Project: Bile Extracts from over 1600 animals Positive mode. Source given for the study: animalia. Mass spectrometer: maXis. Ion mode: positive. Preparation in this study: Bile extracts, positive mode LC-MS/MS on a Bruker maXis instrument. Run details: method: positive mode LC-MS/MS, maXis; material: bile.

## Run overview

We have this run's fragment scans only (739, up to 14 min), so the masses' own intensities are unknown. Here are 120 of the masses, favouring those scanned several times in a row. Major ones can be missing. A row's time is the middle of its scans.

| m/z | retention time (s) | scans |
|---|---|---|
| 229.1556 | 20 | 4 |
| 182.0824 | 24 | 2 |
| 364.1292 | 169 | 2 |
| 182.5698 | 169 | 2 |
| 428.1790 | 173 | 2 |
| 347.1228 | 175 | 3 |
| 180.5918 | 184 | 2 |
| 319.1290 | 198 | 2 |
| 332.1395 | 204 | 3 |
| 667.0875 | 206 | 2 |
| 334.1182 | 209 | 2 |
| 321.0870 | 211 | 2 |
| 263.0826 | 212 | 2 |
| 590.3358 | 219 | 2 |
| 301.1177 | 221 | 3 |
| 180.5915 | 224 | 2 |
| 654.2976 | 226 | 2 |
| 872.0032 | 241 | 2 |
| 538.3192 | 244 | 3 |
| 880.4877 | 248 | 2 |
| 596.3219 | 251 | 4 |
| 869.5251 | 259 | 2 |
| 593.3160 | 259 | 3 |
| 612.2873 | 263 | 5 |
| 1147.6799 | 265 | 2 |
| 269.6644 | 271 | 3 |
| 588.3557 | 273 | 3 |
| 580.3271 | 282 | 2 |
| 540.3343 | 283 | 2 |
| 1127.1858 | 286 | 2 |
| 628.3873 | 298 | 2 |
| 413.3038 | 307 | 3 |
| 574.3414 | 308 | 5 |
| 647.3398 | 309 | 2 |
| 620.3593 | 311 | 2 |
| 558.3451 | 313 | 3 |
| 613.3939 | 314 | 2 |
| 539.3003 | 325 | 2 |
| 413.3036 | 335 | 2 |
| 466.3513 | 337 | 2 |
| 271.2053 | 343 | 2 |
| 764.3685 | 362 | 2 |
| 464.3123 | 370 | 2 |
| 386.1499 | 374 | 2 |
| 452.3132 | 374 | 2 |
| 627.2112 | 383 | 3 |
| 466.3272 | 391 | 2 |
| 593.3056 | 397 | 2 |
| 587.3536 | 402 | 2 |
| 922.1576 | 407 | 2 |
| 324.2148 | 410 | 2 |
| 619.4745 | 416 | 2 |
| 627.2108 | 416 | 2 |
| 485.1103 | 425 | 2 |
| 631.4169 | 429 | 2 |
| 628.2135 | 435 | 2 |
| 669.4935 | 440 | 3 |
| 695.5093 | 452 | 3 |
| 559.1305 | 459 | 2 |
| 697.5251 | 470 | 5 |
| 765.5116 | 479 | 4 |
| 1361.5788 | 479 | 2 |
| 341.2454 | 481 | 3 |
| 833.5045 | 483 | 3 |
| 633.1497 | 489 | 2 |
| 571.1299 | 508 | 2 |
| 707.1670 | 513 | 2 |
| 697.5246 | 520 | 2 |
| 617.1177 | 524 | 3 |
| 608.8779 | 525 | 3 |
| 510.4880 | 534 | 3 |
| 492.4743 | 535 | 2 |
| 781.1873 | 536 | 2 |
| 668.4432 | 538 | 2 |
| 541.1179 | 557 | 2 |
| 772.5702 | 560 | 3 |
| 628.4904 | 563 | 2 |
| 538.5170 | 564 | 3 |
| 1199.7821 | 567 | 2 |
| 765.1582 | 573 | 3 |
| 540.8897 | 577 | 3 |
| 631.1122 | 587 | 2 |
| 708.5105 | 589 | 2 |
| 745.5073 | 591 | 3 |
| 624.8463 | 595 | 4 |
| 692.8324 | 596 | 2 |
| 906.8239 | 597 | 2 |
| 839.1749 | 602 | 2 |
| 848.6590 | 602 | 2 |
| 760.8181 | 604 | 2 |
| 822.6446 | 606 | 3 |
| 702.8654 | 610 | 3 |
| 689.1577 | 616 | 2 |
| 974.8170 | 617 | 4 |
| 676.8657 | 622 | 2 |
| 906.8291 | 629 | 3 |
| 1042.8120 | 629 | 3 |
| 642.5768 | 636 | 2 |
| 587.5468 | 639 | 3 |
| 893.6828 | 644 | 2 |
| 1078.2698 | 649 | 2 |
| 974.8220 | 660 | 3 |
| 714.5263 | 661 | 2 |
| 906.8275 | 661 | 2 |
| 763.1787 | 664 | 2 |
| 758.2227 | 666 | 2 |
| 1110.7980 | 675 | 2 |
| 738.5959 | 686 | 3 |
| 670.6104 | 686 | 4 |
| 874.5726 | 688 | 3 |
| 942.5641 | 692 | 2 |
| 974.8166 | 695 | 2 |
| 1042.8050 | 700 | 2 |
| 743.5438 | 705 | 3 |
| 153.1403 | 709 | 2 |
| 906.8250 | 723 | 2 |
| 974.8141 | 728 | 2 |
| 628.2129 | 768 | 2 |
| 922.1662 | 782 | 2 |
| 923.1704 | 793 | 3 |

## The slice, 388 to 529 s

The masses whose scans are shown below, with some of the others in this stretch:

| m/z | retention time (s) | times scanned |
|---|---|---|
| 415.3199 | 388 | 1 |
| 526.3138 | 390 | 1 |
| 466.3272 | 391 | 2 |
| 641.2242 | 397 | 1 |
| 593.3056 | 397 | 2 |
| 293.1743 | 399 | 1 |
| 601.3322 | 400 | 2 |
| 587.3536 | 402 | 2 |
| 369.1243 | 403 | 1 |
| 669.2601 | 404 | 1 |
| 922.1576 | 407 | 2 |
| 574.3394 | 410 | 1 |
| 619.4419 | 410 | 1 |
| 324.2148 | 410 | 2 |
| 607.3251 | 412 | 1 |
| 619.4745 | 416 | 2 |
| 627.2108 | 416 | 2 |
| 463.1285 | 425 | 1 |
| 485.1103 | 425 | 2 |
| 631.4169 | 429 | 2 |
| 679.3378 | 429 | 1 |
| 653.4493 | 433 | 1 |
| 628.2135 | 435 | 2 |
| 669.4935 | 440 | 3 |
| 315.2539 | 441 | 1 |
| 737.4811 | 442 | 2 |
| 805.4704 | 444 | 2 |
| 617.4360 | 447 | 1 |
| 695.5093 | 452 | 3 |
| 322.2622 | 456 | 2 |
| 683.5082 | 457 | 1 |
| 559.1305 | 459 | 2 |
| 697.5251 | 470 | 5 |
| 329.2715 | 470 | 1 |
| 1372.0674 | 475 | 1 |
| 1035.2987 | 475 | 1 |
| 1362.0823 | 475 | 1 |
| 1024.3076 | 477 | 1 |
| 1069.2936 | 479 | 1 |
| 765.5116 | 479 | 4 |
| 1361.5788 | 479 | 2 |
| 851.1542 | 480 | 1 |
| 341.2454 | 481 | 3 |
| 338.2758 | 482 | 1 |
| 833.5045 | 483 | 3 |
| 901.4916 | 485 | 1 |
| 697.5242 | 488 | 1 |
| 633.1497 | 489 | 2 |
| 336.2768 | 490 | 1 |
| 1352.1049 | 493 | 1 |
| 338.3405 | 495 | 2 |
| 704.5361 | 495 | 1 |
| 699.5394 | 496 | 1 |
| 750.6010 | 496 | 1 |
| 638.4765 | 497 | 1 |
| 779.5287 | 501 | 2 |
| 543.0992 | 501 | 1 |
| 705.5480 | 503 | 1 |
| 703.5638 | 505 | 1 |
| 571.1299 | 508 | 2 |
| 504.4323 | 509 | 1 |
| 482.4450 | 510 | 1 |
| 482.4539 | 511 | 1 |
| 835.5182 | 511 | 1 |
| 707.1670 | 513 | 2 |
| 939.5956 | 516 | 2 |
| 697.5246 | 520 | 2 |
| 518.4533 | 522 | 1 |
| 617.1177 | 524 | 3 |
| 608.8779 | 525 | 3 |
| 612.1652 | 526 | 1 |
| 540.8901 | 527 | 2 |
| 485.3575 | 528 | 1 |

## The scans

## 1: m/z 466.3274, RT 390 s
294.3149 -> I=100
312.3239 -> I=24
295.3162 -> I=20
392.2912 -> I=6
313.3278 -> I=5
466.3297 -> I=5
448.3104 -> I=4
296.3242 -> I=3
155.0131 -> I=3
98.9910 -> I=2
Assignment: Ion C23H49NO6P+, likely [M+H]+ of C23H48NO6P; structure open.
Candidates for C23H48NO6P [M+H]+, with the chance of each:
  CCCCCCCCC=CCCCCCCCCNCCOP(=O)(O)OCC(O)CO (in silico): 0.09
  not listed: 0.91
Assigned peaks:
  466.3297 C23H49NO6P+ (precursor)
  392.2912 C20H43NO4P+ (loss of C3H6O2)
  312.3239 C20H42NO+
  294.3149 C20H40N+

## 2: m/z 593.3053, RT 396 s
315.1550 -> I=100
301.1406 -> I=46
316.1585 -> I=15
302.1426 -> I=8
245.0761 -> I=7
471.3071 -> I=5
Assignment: Ranked ion formulas (unconfirmed): C26H51NaO11P+, score 0.10.

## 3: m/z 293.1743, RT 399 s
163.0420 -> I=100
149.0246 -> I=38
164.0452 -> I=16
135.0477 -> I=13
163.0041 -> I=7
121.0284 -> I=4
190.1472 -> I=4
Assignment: Ranked ion formulas (unconfirmed): C18H21N4+, score 0.20.

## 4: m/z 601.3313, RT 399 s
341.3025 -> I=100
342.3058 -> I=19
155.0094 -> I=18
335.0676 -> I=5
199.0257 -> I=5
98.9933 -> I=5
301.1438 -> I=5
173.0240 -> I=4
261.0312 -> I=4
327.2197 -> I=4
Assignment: Probably LPI 18:0, C27H53O12P, as [M+H]+.
Assigned peaks:
  341.3025 C21H41O3+
  301.1438 C18H21O4+
  155.0094 C3H8O5P+

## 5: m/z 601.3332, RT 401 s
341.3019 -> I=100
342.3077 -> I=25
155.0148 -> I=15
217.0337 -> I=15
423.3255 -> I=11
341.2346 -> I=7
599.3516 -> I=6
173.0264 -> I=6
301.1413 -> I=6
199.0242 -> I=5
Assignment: Probably LPI 18:0, C27H53O12P, as [M+H]+.
Assigned peaks:
  423.3255 C22H48O5P+
  341.3019 C21H41O3+
  341.2346 C19H33O5+
  217.0337 C8H9O7+
  199.0242 C8H7O6+

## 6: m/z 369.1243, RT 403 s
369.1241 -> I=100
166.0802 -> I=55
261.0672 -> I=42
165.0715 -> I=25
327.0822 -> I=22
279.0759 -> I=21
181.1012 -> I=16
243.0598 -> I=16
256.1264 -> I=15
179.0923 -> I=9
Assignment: Ion formula C21H22O4P+; adduct and structure open. A better scan would help confirm this.

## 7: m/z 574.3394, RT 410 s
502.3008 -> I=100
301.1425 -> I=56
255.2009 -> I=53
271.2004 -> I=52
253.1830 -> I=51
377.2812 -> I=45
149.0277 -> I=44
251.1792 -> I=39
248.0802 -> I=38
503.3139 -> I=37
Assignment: Ion formula probably C29H52NO8S+. Likely class: Steroids and steroid derivatives.
Assigned peaks:
  502.3008 C29H44NO4S+
  377.2812 C27H37O+
  301.1425 C18H21O4+
  251.1792 C19H23+
  149.0277 C5H9O3S+

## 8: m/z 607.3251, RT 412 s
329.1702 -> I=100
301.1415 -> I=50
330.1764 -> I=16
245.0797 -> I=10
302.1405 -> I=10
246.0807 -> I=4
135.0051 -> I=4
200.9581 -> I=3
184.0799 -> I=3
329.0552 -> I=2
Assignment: Ion formula probably C34H48NaO8+. This ion alone may not settle the call.
Assigned peaks:
  329.1702 C18H26NaO4+

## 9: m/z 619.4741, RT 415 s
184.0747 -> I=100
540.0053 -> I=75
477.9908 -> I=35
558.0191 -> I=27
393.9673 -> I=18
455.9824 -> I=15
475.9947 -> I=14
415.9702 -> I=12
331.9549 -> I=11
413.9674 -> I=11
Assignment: Ion C33H68N2O6P+, likely [M+H]+ of C33H67N2O6P; structure open. Much of the strong signal is not assigned to this ion.

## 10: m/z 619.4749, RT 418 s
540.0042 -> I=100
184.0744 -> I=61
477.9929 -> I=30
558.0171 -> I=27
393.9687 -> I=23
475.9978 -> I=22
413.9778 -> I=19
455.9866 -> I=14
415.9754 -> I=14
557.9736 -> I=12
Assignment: Ion formula C33H68N2O6P+; adduct and structure open. Much of the strong signal is not assigned to this ion.

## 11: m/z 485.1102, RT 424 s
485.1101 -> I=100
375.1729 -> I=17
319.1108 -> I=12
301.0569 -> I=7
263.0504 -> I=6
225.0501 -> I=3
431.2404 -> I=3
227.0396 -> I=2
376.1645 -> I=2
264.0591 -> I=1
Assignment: Ion formula C23H21F3N2NaO3S+; adduct and structure open. This ion alone may not settle the call.

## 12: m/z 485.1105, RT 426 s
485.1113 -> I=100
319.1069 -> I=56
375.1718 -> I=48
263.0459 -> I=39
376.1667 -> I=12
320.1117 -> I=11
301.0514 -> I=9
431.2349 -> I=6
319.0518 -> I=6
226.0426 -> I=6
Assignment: Ion formula C23H21F3N2NaO3S+; adduct and structure open. This ion alone may not settle the call.

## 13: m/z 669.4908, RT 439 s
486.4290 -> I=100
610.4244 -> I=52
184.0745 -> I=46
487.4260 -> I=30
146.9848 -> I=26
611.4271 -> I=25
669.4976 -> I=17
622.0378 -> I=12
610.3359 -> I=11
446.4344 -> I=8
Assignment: Ion C35H71N2NaO6P+, likely [M+Na]+ of C35H71N2O6P; structure open.
Assigned peaks:
  669.4976 C35H71N2NaO6P+ (precursor)
  610.4244 C32H62NNaO6P+ (loss of C3H9N)
  146.9848 C4H4O4P+

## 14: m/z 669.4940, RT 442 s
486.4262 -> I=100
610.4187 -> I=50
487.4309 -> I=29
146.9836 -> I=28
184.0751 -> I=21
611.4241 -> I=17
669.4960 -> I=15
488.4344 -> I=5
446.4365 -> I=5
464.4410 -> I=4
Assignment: Ion C35H71N2NaO6P+, likely [M+Na]+ of C35H71N2O6P; structure open.
Assigned peaks:
  669.4960 C35H71N2NaO6P+ (precursor)
  610.4187 C32H62NNaO6P+ (loss of C3H9N)
  184.0751 C12H10NO+
  146.9836 C4H4O4P+

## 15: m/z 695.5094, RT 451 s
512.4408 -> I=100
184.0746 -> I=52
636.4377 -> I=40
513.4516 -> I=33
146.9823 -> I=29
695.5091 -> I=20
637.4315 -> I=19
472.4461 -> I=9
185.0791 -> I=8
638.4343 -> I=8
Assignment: Ion C37H73N2NaO6P+, likely [M+Na]+ of C37H73N2O6P; structure open.
Assigned peaks:
  695.5091 C37H73N2NaO6P+ (precursor)
  637.4315 C33H63N2NaO6P+ (loss of C4H10)
  636.4377 C34H64NNaO6P+ (loss of C3H9N)
  146.9823 C2H5NaO4P+

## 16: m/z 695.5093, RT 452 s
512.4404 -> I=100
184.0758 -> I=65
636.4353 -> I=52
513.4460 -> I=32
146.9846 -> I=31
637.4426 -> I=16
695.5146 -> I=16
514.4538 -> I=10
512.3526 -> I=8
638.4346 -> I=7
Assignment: Ion C37H73N2NaO6P+, likely [M+Na]+ of C37H73N2O6P; structure open.
Assigned peaks:
  695.5146 C37H73N2NaO6P+ (precursor)
  636.4353 C34H64NNaO6P+ (loss of C3H9N)
  512.3526 C28H51NO5P+
  184.0758 C12H10NO+
  146.9846 C4H4O4P+

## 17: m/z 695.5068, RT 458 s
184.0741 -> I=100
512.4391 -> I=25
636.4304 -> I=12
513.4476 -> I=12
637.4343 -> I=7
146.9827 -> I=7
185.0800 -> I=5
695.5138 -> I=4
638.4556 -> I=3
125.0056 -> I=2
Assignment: Ion formula C37H73N2NaO6P+; adduct and structure open. A better scan would help confirm this.
Assigned peaks:
  695.5138 C37H73N2NaO6P+ (precursor)
  637.4343 C33H63N2NaO6P+ (loss of C4H10)
  636.4304 C34H64NNaO6P+ (loss of C3H9N)

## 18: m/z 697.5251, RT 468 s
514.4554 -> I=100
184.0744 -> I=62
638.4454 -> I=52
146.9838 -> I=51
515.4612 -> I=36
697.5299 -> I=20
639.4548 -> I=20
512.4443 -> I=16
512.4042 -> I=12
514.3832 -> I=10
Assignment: Ion C37H75N2NaO6P+, likely [M+Na]+ of C37H75N2O6P; structure open.
Assigned peaks:
  697.5299 C37H75N2NaO6P+ (precursor)
  638.4454 C34H66NNaO6P+ (loss of C3H9N)
  512.4042 C26H59NO6P+
  146.9838 C4H4O4P+

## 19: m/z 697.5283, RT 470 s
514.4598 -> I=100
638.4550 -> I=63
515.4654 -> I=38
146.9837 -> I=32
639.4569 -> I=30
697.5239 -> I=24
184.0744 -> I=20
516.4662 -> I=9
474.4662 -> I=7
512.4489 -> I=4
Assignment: [M+Na]+ of SM 32:1;O2, C37H75N2O6P.
Assigned peaks:
  697.5239 C37H75N2NaO6P+ (precursor)
  638.4550 C34H66NNaO6P+ (loss of C3H9N)
  146.9837 C4H4O4P+

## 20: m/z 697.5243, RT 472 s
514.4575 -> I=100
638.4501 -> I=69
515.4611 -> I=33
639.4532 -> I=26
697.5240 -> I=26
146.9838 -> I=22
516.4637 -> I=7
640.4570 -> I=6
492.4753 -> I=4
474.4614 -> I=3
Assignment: Ion C37H75N2NaO6P+, likely [M+Na]+ of C37H75N2O6P; structure open. Likely class: Sphingolipids.
Assigned peaks:
  697.5240 C37H75N2NaO6P+ (precursor)
  638.4501 C34H66NNaO6P+ (loss of C3H9N)
  146.9838 C4H4O4P+

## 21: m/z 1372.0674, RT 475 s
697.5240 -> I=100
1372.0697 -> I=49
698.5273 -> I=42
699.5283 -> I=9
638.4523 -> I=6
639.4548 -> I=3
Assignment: Appears at about the same time as scan 19, and together they fit one molecule, C37H75N2O6P, as [M+Na]+ there and [2M+Na]+ here. So this ion is probably C74H150N4NaO12P2+.

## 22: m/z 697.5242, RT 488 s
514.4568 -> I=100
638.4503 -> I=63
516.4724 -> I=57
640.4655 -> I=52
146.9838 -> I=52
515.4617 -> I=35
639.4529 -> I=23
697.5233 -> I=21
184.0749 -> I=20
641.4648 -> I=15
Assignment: [M+Na]+ of SM 32:1;O2, C37H75N2O6P.
Assigned peaks:
  641.4648 C33H67N2NaO6P+ (loss of C4H8)
  640.4655 C34H68NNaO6P+ (loss of C3H7N)
  638.4503 C34H66NNaO6P+ (loss of C3H9N)
  184.0749 C12H10NO+
  146.9838 C4H4O4P+

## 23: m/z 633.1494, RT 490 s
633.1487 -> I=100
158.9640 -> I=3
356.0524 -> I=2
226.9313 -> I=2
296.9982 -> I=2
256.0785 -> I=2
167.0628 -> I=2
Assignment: Likely siloxane background ion. A better scan would help confirm this.

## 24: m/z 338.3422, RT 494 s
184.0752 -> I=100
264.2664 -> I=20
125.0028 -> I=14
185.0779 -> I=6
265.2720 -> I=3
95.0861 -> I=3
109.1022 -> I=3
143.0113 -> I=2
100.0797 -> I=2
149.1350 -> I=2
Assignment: Ranked ion formulas (unconfirmed): C22H44NO+, score 0.80. If right, neutral C22H43NO, [M+H]+.

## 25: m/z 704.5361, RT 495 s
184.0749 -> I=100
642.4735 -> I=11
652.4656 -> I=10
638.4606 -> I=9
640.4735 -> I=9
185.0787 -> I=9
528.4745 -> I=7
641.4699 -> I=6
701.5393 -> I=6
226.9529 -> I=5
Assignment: Ion formula probably C39H77NO7P+. The selected precursor is its M+2 isotope peak.

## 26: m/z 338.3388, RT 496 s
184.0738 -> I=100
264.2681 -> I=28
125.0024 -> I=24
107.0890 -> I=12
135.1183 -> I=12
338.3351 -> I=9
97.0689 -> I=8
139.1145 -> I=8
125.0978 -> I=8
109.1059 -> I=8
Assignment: Ranked ion formulas (unconfirmed): C22H44NO+, score 0.46.

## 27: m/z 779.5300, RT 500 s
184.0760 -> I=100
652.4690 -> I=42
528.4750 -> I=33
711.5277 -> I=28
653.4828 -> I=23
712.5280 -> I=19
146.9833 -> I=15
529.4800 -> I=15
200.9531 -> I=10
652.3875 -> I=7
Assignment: Ion formula probably C43H76N2O8P+.
Assigned peaks:
  712.5280 C40H75NO7P+ (loss of C3HNO)
  652.4690 C37H67NO6P+
  528.4750 C35H62NO2+
  184.0760 C12H10NO+
  146.9833 C4H4O4P+

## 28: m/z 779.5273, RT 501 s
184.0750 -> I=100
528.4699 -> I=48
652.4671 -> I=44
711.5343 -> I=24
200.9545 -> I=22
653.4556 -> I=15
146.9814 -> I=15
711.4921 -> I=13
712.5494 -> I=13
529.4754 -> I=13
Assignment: Ion formula probably C41H77N2NaO8P+. This ion alone may not settle the call.
Assigned peaks:
  184.0750 C12H10NO+

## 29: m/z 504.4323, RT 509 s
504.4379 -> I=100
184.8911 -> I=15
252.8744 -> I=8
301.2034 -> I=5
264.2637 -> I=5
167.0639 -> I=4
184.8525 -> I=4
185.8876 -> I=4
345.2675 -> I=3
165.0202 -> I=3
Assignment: Ion formula probably C30H59NNaO3+. This ion alone may not settle the call.

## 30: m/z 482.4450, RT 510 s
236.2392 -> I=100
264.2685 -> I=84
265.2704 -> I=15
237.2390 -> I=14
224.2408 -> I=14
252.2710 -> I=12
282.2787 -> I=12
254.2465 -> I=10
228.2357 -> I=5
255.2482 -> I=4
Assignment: Ranked ion formulas (unconfirmed): C32H56N3+, score 0.13.

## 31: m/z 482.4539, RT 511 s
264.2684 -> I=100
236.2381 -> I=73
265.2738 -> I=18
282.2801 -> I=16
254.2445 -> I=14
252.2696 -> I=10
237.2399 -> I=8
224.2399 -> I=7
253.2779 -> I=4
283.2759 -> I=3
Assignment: Level 3: Cer 30:1;O2 | C30H59NO3 | [M+H]+. Only the total of carbons and double bonds is known.
Assigned peaks:
  282.2801 C18H36NO+
  264.2684 C18H34N+
  252.2696 C17H34N+
  236.2381 C16H30N+

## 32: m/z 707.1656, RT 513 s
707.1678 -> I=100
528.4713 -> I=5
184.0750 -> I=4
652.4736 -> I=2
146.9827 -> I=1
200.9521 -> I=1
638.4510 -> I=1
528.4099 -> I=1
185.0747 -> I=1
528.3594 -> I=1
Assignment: Likely siloxane background ion. A better scan would help confirm this.

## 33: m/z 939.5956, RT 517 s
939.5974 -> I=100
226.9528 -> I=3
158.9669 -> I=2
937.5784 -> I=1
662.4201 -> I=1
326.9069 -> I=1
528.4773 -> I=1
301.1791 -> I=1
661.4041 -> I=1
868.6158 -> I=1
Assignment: Ion formula probably C51H88O13P+. A better scan would help confirm this.

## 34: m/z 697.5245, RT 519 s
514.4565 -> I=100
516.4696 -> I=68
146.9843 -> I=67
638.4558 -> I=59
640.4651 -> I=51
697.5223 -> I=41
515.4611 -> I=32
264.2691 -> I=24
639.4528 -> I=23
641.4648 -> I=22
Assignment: Probably SM 32:1;O2, C37H75N2O6P, as [M+Na]+.
Assigned peaks:
  697.5223 C37H75N2NaO6P+ (precursor)
  641.4648 C33H67N2NaO6P+ (loss of C4H8)
  640.4651 C34H68NNaO6P+ (loss of C3H7N)
  638.4558 C34H66NNaO6P+ (loss of C3H9N)
  264.2691 C18H34N+
  146.9843 C4H4O4P+

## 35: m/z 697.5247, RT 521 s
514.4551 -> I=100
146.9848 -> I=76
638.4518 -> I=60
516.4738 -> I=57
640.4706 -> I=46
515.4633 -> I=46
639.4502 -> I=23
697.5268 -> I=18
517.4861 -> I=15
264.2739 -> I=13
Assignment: [M+Na]+ of SM 32:1;O2, C37H75N2O6P.
Assigned peaks:
  697.5268 C37H75N2NaO6P+ (precursor)
  640.4706 C34H68NNaO6P+ (loss of C3H7N)
  639.4502 C33H65N2NaO6P+ (loss of C4H10)
  638.4518 C34H66NNaO6P+ (loss of C3H9N)
  146.9848 C4H4O4P+

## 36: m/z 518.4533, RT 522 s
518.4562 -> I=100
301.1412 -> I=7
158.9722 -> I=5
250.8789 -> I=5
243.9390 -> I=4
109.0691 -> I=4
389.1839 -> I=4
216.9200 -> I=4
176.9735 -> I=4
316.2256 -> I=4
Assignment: Ion formula C31H61NNaO3+; adduct and structure open. This ion alone may not settle the call.

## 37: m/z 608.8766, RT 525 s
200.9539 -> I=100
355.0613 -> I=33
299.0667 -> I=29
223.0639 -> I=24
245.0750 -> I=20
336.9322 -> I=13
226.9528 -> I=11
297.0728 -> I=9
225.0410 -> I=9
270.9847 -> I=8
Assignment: Likely inorganic or metal-containing ion. A better scan would help confirm this.

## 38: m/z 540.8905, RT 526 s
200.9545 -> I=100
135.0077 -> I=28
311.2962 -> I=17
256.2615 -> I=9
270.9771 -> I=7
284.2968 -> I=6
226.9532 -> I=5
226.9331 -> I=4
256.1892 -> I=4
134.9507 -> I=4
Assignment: Likely inorganic or metal-containing ion.

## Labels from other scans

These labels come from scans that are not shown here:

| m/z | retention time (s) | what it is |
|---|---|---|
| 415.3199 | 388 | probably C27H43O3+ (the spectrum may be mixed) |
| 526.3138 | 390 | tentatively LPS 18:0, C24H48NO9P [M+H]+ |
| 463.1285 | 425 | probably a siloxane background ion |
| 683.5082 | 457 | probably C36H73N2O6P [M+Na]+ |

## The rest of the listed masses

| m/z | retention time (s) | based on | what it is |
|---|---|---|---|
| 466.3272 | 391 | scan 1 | probably C23H48NO6P [M+H]+ |
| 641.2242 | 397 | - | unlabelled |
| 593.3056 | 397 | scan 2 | unlabelled |
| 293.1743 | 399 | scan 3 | unlabelled |
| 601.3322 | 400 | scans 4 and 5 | likely LPI 18:0, C27H53O12P [M+H]+ |
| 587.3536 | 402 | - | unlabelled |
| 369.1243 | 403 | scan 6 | probably C21H22O4P+ |
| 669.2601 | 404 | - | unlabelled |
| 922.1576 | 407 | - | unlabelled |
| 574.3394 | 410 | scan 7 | tentatively C29H52NO8S+ |
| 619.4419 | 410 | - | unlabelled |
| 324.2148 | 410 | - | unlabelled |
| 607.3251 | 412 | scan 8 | tentatively C34H48NaO8+ |
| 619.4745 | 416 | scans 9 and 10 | probably C33H67N2O6P [M+H]+ (the spectrum may be mixed) |
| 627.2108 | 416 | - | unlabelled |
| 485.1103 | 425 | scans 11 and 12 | probably C23H21F3N2NaO3S+ |
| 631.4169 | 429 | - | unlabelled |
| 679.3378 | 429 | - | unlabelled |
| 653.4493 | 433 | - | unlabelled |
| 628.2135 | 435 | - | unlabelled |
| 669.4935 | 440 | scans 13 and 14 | probably C35H71N2O6P [M+Na]+ |
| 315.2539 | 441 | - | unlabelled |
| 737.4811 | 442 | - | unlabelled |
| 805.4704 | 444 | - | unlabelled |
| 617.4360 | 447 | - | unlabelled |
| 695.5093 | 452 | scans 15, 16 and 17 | probably C37H73N2O6P [M+Na]+ |
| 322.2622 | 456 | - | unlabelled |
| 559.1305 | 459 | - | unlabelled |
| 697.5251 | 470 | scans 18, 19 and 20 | SM 32:1;O2, C37H75N2O6P [M+Na]+ |
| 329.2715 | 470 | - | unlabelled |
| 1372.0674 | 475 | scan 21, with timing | probably [2M+Na]+ of the molecule that gives 697.5251 (SM 32:1;O2) |
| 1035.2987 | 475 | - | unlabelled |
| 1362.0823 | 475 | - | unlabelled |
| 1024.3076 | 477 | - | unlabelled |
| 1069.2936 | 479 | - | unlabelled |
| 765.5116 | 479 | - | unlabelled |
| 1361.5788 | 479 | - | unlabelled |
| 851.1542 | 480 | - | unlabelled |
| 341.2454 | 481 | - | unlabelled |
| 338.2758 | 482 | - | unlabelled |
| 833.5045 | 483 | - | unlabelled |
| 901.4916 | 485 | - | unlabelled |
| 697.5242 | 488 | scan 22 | SM 32:1;O2, C37H75N2O6P [M+Na]+ |
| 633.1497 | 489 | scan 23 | probably a siloxane background ion |
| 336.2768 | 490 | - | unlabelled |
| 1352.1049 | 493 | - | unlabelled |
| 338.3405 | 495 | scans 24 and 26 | unlabelled |
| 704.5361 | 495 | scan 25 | perhaps an isotope peak of C39H77NO7P+ |
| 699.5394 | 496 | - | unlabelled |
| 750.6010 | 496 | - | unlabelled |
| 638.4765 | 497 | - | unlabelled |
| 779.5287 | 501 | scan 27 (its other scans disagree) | tentatively C43H76N2O8P+ |
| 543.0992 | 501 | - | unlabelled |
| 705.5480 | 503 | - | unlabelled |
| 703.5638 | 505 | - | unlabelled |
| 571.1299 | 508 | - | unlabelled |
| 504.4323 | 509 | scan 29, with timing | probably [M+Na]+ of the molecule that gives 482.4539 (Cer 30:1;O2) |
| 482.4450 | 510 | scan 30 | unlabelled |
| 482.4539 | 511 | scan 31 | Cer 30:1;O2, C30H59NO3 [M+H]+ |
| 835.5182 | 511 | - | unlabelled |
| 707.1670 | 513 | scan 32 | probably a siloxane background ion |
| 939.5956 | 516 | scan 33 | tentatively C51H88O13P+ |
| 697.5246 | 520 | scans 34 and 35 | likely SM 32:1;O2, C37H75N2O6P [M+Na]+ |
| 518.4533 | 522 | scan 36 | probably C31H61NNaO3+ |
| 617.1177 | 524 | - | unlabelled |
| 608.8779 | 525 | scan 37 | probably an inorganic or metal-containing ion |
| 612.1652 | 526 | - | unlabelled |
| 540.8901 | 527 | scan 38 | probably an inorganic or metal-containing ion |
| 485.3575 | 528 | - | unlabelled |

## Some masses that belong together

- At 470 s, 2 masses probably come from one molecule, SM 32:1;O2 (C37H75N2O6P): 697.5251 [M+Na]+ and 1372.0674 [2M+Na]+.
- At 511 s, 2 masses probably come from one molecule, Cer 30:1;O2 (C30H59NO3): 482.4539 [M+H]+ and 504.4323 [M+Na]+.